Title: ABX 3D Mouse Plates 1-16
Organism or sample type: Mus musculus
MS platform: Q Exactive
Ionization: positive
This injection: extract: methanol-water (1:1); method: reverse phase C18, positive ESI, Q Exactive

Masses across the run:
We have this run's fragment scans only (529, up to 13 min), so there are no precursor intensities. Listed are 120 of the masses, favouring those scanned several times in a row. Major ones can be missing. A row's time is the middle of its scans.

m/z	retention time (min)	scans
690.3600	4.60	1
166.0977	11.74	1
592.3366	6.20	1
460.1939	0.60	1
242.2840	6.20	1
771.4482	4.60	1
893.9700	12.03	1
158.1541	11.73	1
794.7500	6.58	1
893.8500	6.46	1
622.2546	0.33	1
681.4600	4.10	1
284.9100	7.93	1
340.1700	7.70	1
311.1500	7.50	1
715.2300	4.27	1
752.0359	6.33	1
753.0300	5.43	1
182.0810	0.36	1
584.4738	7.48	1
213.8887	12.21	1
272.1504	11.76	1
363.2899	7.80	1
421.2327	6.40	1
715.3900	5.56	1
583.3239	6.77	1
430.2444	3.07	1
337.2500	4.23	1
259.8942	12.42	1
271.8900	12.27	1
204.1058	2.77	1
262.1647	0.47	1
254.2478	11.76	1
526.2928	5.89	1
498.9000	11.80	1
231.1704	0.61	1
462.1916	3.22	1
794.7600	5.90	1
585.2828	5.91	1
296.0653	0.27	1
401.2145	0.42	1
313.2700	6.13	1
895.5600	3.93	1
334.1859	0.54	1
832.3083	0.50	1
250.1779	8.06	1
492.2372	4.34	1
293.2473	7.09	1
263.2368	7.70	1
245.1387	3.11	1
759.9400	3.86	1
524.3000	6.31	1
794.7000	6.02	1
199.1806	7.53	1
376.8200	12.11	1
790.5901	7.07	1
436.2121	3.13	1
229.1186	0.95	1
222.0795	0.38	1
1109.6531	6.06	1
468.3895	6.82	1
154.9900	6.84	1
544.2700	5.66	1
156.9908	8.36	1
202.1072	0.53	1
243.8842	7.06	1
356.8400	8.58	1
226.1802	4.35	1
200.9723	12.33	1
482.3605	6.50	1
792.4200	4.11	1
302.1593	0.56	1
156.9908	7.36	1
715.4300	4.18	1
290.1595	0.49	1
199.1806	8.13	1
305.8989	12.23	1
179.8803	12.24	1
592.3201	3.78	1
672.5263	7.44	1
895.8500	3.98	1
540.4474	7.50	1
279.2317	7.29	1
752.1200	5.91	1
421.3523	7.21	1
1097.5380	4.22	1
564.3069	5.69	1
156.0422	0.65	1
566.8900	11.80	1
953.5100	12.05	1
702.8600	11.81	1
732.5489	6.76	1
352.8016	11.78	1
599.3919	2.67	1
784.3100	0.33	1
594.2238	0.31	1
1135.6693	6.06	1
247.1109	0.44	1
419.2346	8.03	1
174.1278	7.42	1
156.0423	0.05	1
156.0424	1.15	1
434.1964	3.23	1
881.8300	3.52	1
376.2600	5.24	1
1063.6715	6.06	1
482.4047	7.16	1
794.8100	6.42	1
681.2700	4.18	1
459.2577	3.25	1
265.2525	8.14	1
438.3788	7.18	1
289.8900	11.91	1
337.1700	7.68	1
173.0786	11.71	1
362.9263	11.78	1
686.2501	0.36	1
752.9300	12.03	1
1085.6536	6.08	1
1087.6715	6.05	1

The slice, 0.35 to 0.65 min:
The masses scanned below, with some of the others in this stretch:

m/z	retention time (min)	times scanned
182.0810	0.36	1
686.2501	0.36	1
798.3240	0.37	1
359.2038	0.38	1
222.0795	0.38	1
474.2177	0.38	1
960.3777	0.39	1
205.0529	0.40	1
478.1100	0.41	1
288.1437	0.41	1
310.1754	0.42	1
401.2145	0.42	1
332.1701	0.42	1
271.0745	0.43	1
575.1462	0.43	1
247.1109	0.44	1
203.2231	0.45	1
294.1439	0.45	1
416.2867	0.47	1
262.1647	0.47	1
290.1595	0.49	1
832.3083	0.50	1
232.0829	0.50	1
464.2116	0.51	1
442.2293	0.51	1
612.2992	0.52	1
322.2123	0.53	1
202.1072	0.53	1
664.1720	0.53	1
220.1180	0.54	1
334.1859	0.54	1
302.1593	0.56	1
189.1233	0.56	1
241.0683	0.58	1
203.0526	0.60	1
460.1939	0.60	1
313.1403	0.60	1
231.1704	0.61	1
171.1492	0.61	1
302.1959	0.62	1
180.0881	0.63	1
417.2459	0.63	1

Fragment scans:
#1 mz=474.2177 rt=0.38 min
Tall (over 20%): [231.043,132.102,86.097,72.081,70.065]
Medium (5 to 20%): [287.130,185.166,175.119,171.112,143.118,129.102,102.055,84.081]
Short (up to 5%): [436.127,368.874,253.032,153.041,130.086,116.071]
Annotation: Tentative composition C19H32N5O9+. This ion alone may not settle the call.
Fragment ions: 185.166 C10H21N2O+ | 175.119 C6H15N4O2+ | 171.112 C8H15N2O2+ | 143.118 C7H15N2O+ | 132.102 C6H14NO2+ | 130.086 C6H12NO2+ | 129.102 C6H13N2O+ | 102.055 C4H8NO2+ | 86.097 C5H12N+ | 84.081 C5H10N+ | 72.081 C4H10N+ | 70.065 C4H8N+

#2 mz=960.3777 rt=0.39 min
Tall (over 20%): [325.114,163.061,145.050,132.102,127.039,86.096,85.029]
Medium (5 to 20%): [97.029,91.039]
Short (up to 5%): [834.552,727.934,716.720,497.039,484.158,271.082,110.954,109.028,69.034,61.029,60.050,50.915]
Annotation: Small ions: 145.050 C6H9O4+, 132.102 C6H14NO2+, 127.039 C6H7O3+, 97.029 C5H5O2+, 91.039 C3H7O3+, 86.096 C5H12N+, 85.029 C4H5O2+. No confident formula. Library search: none.

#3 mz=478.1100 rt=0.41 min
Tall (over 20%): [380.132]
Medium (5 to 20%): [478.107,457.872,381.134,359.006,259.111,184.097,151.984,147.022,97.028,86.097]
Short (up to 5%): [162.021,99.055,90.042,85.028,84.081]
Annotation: Small ions: 97.028 C5H5O2+, 86.097 C5H12N+. No confident formula. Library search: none.

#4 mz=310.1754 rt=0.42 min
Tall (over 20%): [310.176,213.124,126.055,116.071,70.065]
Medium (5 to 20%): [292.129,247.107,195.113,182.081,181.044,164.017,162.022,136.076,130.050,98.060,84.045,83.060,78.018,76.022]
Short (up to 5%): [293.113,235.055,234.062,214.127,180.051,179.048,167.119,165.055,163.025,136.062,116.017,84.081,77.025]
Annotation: [M+H]+ of C15H23N3O4; probably Pro-Pro-Pro, O=C(O)C1CCCN1C(=O)C1CCCN1C(=O)C1CCCN1 or a near isomer. Likely class: Polypeptides.
Fragment ions: 310.176 C15H24N3O4+ (precursor) | 247.107 C13H15N2O3+ | 213.124 C10H17N2O3+ | 195.113 C10H15N2O2+ | 182.081 C9H12NO3+ | 167.119 C9H15N2O+ | 136.076 C8H10NO+ | 130.050 C5H8NO3+ | 126.055 C6H8NO2+ | 116.071 C5H10NO2+ | 98.060 C5H8NO+ | 84.045 C4H6NO+ | 83.060 C4H7N2+ | 70.065 C4H8N+

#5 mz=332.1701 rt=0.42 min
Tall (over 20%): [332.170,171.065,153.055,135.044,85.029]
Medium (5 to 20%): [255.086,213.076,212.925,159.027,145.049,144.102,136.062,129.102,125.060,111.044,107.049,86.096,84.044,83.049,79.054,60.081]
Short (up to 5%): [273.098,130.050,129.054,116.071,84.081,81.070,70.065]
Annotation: Tentatively the lipid CAR 8:2;O3 (C15H25NO7, [M+H]+).
Fragment ions: 332.170 C15H26NO7+ (precursor) | 255.086 C12H15O6+ | 213.076 C10H13O5+ | 171.065 C8H11O4+ | 153.055 C8H9O3+ | 145.049 C6H9O4+ | 144.102 C7H14NO2+ | 135.044 C8H7O2+ | 130.050 C5H8NO3+ | 125.060 C7H9O2+ | 111.044 C6H7O2+ | 107.049 C7H7O+ | 86.096 C5H12N+ | 85.029 C4H5O2+ | 84.044 C4H6NO+ | 83.049 C5H7O+ | 79.054 C6H7+ | 60.081 C3H10N+

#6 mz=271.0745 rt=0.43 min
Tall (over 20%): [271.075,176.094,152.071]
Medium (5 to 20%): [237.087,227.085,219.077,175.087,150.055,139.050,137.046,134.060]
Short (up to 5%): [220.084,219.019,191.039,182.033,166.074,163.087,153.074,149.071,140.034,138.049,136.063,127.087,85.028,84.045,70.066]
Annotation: Tentative composition C11H15N2O4S+.
Candidates for C11H14N2O4S [M+H]+, with the chance of each: Cc1ncc(CO)c(C2NC(C(=O)O)CS2)c1O 0.50 | something else 0.50
Fragment ions: 271.075 C11H15N2O4S+ (precursor) | 237.087 C11H13N2O4+ | 227.085 C10H15N2O2S+ | 219.077 C11H11N2O3+ | 176.094 C10H12N2O+• | 175.087 C10H11N2O+ | 152.071 C8H10NO2+ | 150.055 C8H8NO2+ | 149.071 C8H9N2O+ | 140.034 C6H6NO3+ | 139.050 C6H7N2O2+ | 134.060 C8H8NO+

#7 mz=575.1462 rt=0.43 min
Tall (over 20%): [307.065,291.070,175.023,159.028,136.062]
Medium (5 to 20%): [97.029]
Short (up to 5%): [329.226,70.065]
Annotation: Small ions: 136.062 C5H6N5+, 97.029 C5H5O2+. No confident formula. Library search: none.

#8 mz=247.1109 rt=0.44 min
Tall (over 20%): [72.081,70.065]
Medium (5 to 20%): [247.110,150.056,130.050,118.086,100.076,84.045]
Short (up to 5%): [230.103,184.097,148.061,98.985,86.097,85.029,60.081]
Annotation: [M+H]+ of C10H18N2O3S; probably Prolyl-Methionine, CSCCC(NC(=O)C1CCCN1)C(=O)O or a near isomer. Likely class: Carboxylic acids and derivatives.
Fragment ions: 247.110 C10H19N2O3S+ (precursor) | 184.097 C9H14NO3+ | 150.056 C8H8NO2+ | 130.050 C5H8NO3+ | 118.086 C5H12NO2+ | 100.076 C5H10NO+ | 84.045 C4H6NO+ | 72.081 C4H10N+ | 70.065 C4H8N+

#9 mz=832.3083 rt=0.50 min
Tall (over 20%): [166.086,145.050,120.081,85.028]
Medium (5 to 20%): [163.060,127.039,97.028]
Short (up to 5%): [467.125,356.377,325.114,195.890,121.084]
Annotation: Tentative composition C33H54NO23+.
Fragment ions: 325.114 C12H21O10+ | 166.086 C9H12NO2+ | 163.060 C6H11O5+ | 145.050 C6H9O4+ | 127.039 C6H7O3+ | 120.081 C8H10N+ | 97.028 C5H5O2+ | 85.028 C4H5O2+

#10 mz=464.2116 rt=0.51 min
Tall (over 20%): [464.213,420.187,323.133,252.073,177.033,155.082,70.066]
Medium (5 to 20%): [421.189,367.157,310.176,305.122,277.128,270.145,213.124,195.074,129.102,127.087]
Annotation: Tentative composition C19H31N5NaO7+.
Fragment ions: 464.213 C19H31N5NaO7+ (precursor) | 323.133 C12H20N4NaO5+ | 310.176 C15H24N3O4+ | 305.122 C12H18N4NaO4+ | 270.145 C12H20N3O4+ | 252.073 C9H10N5O4+ | 213.124 C10H17N2O3+ | 195.074 C7H12N2NaO3+ | 155.082 C7H11N2O2+ | 129.102 C6H13N2O+ | 127.087 C6H11N2O+ | 70.066 C4H8N+

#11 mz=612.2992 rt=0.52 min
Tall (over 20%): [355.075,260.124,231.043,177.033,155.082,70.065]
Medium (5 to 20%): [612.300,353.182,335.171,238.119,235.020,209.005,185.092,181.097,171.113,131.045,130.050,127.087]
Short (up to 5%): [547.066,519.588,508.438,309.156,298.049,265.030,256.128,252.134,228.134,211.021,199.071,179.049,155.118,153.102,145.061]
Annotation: C26H42N7O10+; most likely C26H41N7O10 as [M+H]+. No structure assigned. Likely class: Polypeptides.
Fragment ions: 612.300 C26H42N7O10+ (precursor) | 355.075 C12H13N5O8+• | 260.124 C10H18N3O5+ | 238.119 C11H16N3O3+ | 199.071 C8H11N2O4+ | 185.092 C8H13N2O3+ | 181.097 C9H13N2O2+ | 171.113 C8H15N2O2+ | 155.082 C7H11N2O2+ | 131.045 C4H7N2O3+ | 130.050 C5H8NO3+ | 127.087 C6H11N2O+ | 70.065 C4H8N+

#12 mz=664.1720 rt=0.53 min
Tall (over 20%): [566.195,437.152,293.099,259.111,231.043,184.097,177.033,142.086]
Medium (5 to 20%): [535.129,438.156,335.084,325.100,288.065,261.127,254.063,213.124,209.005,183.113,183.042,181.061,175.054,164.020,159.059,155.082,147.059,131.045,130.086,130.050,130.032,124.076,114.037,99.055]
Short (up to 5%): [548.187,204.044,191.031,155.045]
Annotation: Mass differences fit H3PO4 to 566.195. Small ions: 155.082 C7H11N2O2+, 142.086 C7H12NO2+, 130.086 C6H12NO2+, 130.050 C5H8NO3+, 124.076 C7H10NO+, 99.055 C4H7N2O+. No confident formula. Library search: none.

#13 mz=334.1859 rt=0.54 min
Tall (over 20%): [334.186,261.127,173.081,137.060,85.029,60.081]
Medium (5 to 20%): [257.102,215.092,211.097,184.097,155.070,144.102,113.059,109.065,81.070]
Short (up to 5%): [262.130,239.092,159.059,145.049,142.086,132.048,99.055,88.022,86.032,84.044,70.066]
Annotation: Probably CAR 8:1;O3, C15H27NO7, as [M+H]+.
Fragment ions: 334.186 C15H28NO7+ (precursor) | 257.102 C12H17O6+ | 239.092 C12H15O5+ | 215.092 C10H15O5+ | 184.097 C9H14NO3+ | 173.081 C8H13O4+ | 155.070 C8H11O3+ | 144.102 C7H14NO2+ | 142.086 C7H12NO2+ | 137.060 C8H9O2+ | 113.059 C6H9O2+ | 109.065 C7H9O+ | 85.029 C4H5O2+ | 84.044 C4H6NO+ | 81.070 C6H9+ | 60.081 C3H10N+

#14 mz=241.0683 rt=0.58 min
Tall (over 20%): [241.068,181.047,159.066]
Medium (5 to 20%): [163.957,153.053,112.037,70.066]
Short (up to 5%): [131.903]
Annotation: [M+Na]+ of C9H14O6, probably triacetin, CC(=O)OCC(COC(C)=O)OC(C)=O.
Candidates for C9H14O6 [M+Na]+, with the chance of each: triacetin, CC(=O)OCC(COC(C)=O)OC(C)=O 0.84 | something else 0.16
Fragment ions: 241.068 C9H14NaO6+ (precursor) | 181.047 C7H10NaO4+ | 159.066 C7H11O4+ | 153.053 C6H10NaO3+

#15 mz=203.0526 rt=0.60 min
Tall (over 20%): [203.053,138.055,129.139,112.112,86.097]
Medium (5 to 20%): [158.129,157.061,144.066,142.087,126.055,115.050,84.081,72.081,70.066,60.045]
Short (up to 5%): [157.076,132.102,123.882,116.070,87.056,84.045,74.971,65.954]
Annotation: Small ions: 157.061 C6H9N2O3+, 138.055 C7H8NO2+, 126.055 C6H8NO2+, 60.045 C2H6NO+. No confident formula. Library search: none.

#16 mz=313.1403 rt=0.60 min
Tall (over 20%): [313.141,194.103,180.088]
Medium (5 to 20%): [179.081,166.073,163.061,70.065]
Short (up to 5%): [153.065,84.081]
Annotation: Small ions: 166.073 C6H8N5O+, 70.065 C4H8N+. Candidate ion formulas, none certain: C15H17N6O2+ 0.41. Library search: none.

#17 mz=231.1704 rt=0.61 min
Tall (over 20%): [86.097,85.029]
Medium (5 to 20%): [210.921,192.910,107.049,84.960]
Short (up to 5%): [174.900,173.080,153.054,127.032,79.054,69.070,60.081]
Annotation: Tentative composition C11H23N2O3+.
Candidates for C11H22N2O3 [M+H]+, with the chance of each: Leucylvaline, CC(C)CC(N)C(=O)NC(C(=O)O)C(C)C 0.09 | H-Ile-Val-OH, CCC(C)C(N)C(=O)NC(C(=O)O)C(C)C 0.09 | something else 0.82
Fragment ions: 107.049 C7H7O+ | 86.097 C5H12N+ | 85.029 C4H5O2+

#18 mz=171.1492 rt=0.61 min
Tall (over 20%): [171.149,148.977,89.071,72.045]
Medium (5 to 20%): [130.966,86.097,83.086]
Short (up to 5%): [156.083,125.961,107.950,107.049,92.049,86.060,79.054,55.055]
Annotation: C9H19N2O+; most likely C9H18N2O as [M+H]+. No structure assigned.
Candidates for C9H18N2O [M+H]+, with the chance of each: 3-Cyclohexyl-1,1-dimethylurea, CN(C)C(=O)NC1CCCCC1 0.28 | something else 0.72
Fragment ions: 171.149 C9H19N2O+ (precursor) | 89.071 C3H9N2O+ | 86.097 C5H12N+ | 83.086 C6H11+ | 72.045 C3H6NO+

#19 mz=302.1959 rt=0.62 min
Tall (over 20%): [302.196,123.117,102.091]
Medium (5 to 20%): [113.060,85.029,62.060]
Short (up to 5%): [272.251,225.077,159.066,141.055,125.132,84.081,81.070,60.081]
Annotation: Tentatively CC1(C)CC(OC(=O)CCC(=O)O)CC(C)(C)N1CCO (C15H27NO5, [M+H]+).
Candidates for C15H27NO5 [M+H]+, with the chance of each: CC1(C)CC(OC(=O)CCC(=O)O)CC(C)(C)N1CCO 0.62 | CC1(C)CC(O)CC(C)(C)N1CCOC(=O)CCC(=O)O 0.05 | CCON1C(C)(C)CC(OC(=O)CCC(=O)O)CC1(C)C 0.04 | CC(O)N1C(C)(C)CC(OC(=O)CCC(=O)O)CC1(C)C 0.03 | something else 0.26
Fragment ions: 302.196 C15H28NO5+ (precursor) | 123.117 C9H15+ | 113.060 C6H9O2+ | 102.091 C5H12NO+ | 85.029 C4H5O2+ | 84.081 C5H10N+ | 81.070 C6H9+ | 62.060 C2H8NO+

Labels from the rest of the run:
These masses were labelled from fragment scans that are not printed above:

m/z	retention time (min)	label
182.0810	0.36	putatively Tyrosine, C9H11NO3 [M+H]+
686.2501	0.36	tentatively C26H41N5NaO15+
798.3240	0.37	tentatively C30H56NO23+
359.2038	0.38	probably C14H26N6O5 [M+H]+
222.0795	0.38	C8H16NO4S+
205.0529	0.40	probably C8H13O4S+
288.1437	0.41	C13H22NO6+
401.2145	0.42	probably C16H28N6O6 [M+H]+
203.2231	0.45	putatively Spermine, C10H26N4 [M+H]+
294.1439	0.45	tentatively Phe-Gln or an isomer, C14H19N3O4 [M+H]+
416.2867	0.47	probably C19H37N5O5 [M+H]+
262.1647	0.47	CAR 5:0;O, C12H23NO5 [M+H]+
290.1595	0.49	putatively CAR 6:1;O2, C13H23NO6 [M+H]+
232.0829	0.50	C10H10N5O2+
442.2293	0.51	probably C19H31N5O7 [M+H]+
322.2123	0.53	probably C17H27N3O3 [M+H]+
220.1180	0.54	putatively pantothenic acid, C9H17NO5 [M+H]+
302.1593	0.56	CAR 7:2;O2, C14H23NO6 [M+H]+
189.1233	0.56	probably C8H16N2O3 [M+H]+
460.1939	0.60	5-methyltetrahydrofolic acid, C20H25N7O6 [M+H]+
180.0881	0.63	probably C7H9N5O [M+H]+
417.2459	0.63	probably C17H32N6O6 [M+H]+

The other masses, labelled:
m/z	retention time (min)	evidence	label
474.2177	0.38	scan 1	tentatively C19H32N5O9+
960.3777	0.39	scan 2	unlabelled
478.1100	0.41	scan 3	unlabelled
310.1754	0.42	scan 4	likely Pro-Pro-Pro or an isomer, C15H23N3O4 [M+H]+
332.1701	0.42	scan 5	tentatively CAR 8:2;O3, C15H25NO7 [M+H]+
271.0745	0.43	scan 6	tentatively C11H15N2O4S+
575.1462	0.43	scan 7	unlabelled
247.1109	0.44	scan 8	likely Prolyl-Methionine or an isomer, C10H18N2O3S [M+H]+
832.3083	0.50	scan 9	tentatively C33H54NO23+
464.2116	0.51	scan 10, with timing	probably [M+Na]+ of the molecule that gives 442.2293 (C19H31N5O7)
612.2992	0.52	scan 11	probably C26H41N7O10 [M+H]+
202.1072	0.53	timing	probably [M+H-H2O]+ of the molecule that gives 220.1180 (putatively pantothenic acid)
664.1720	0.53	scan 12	unlabelled
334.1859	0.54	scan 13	likely CAR 8:1;O3, C15H27NO7 [M+H]+
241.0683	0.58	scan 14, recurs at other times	likely triacetin, C9H14O6 [M+Na]+ (perhaps background, or a peak's tail)
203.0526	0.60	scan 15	unlabelled
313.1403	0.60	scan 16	unlabelled
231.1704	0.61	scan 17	tentatively C11H23N2O3+
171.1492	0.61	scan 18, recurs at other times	probably C9H18N2O [M+H]+ (perhaps background, or a peak's tail)
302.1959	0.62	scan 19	tentatively CC1(C)CC(OC(=O)CCC(=O)O)CC(C)(C)N1CCO, C15H27NO5 [M+H]+, usually a lab contaminant

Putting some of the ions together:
- At 0.51 min, 2 masses probably come from one molecule, C19H31N5O7: 442.2293 [M+H]+ and 464.2116 [M+Na]+.
- At 0.54 min, 2 masses probably come from one molecule, putatively pantothenic acid (C9H17NO5): 220.1180 [M+H]+ and 202.1072 [M+H-H2O]+.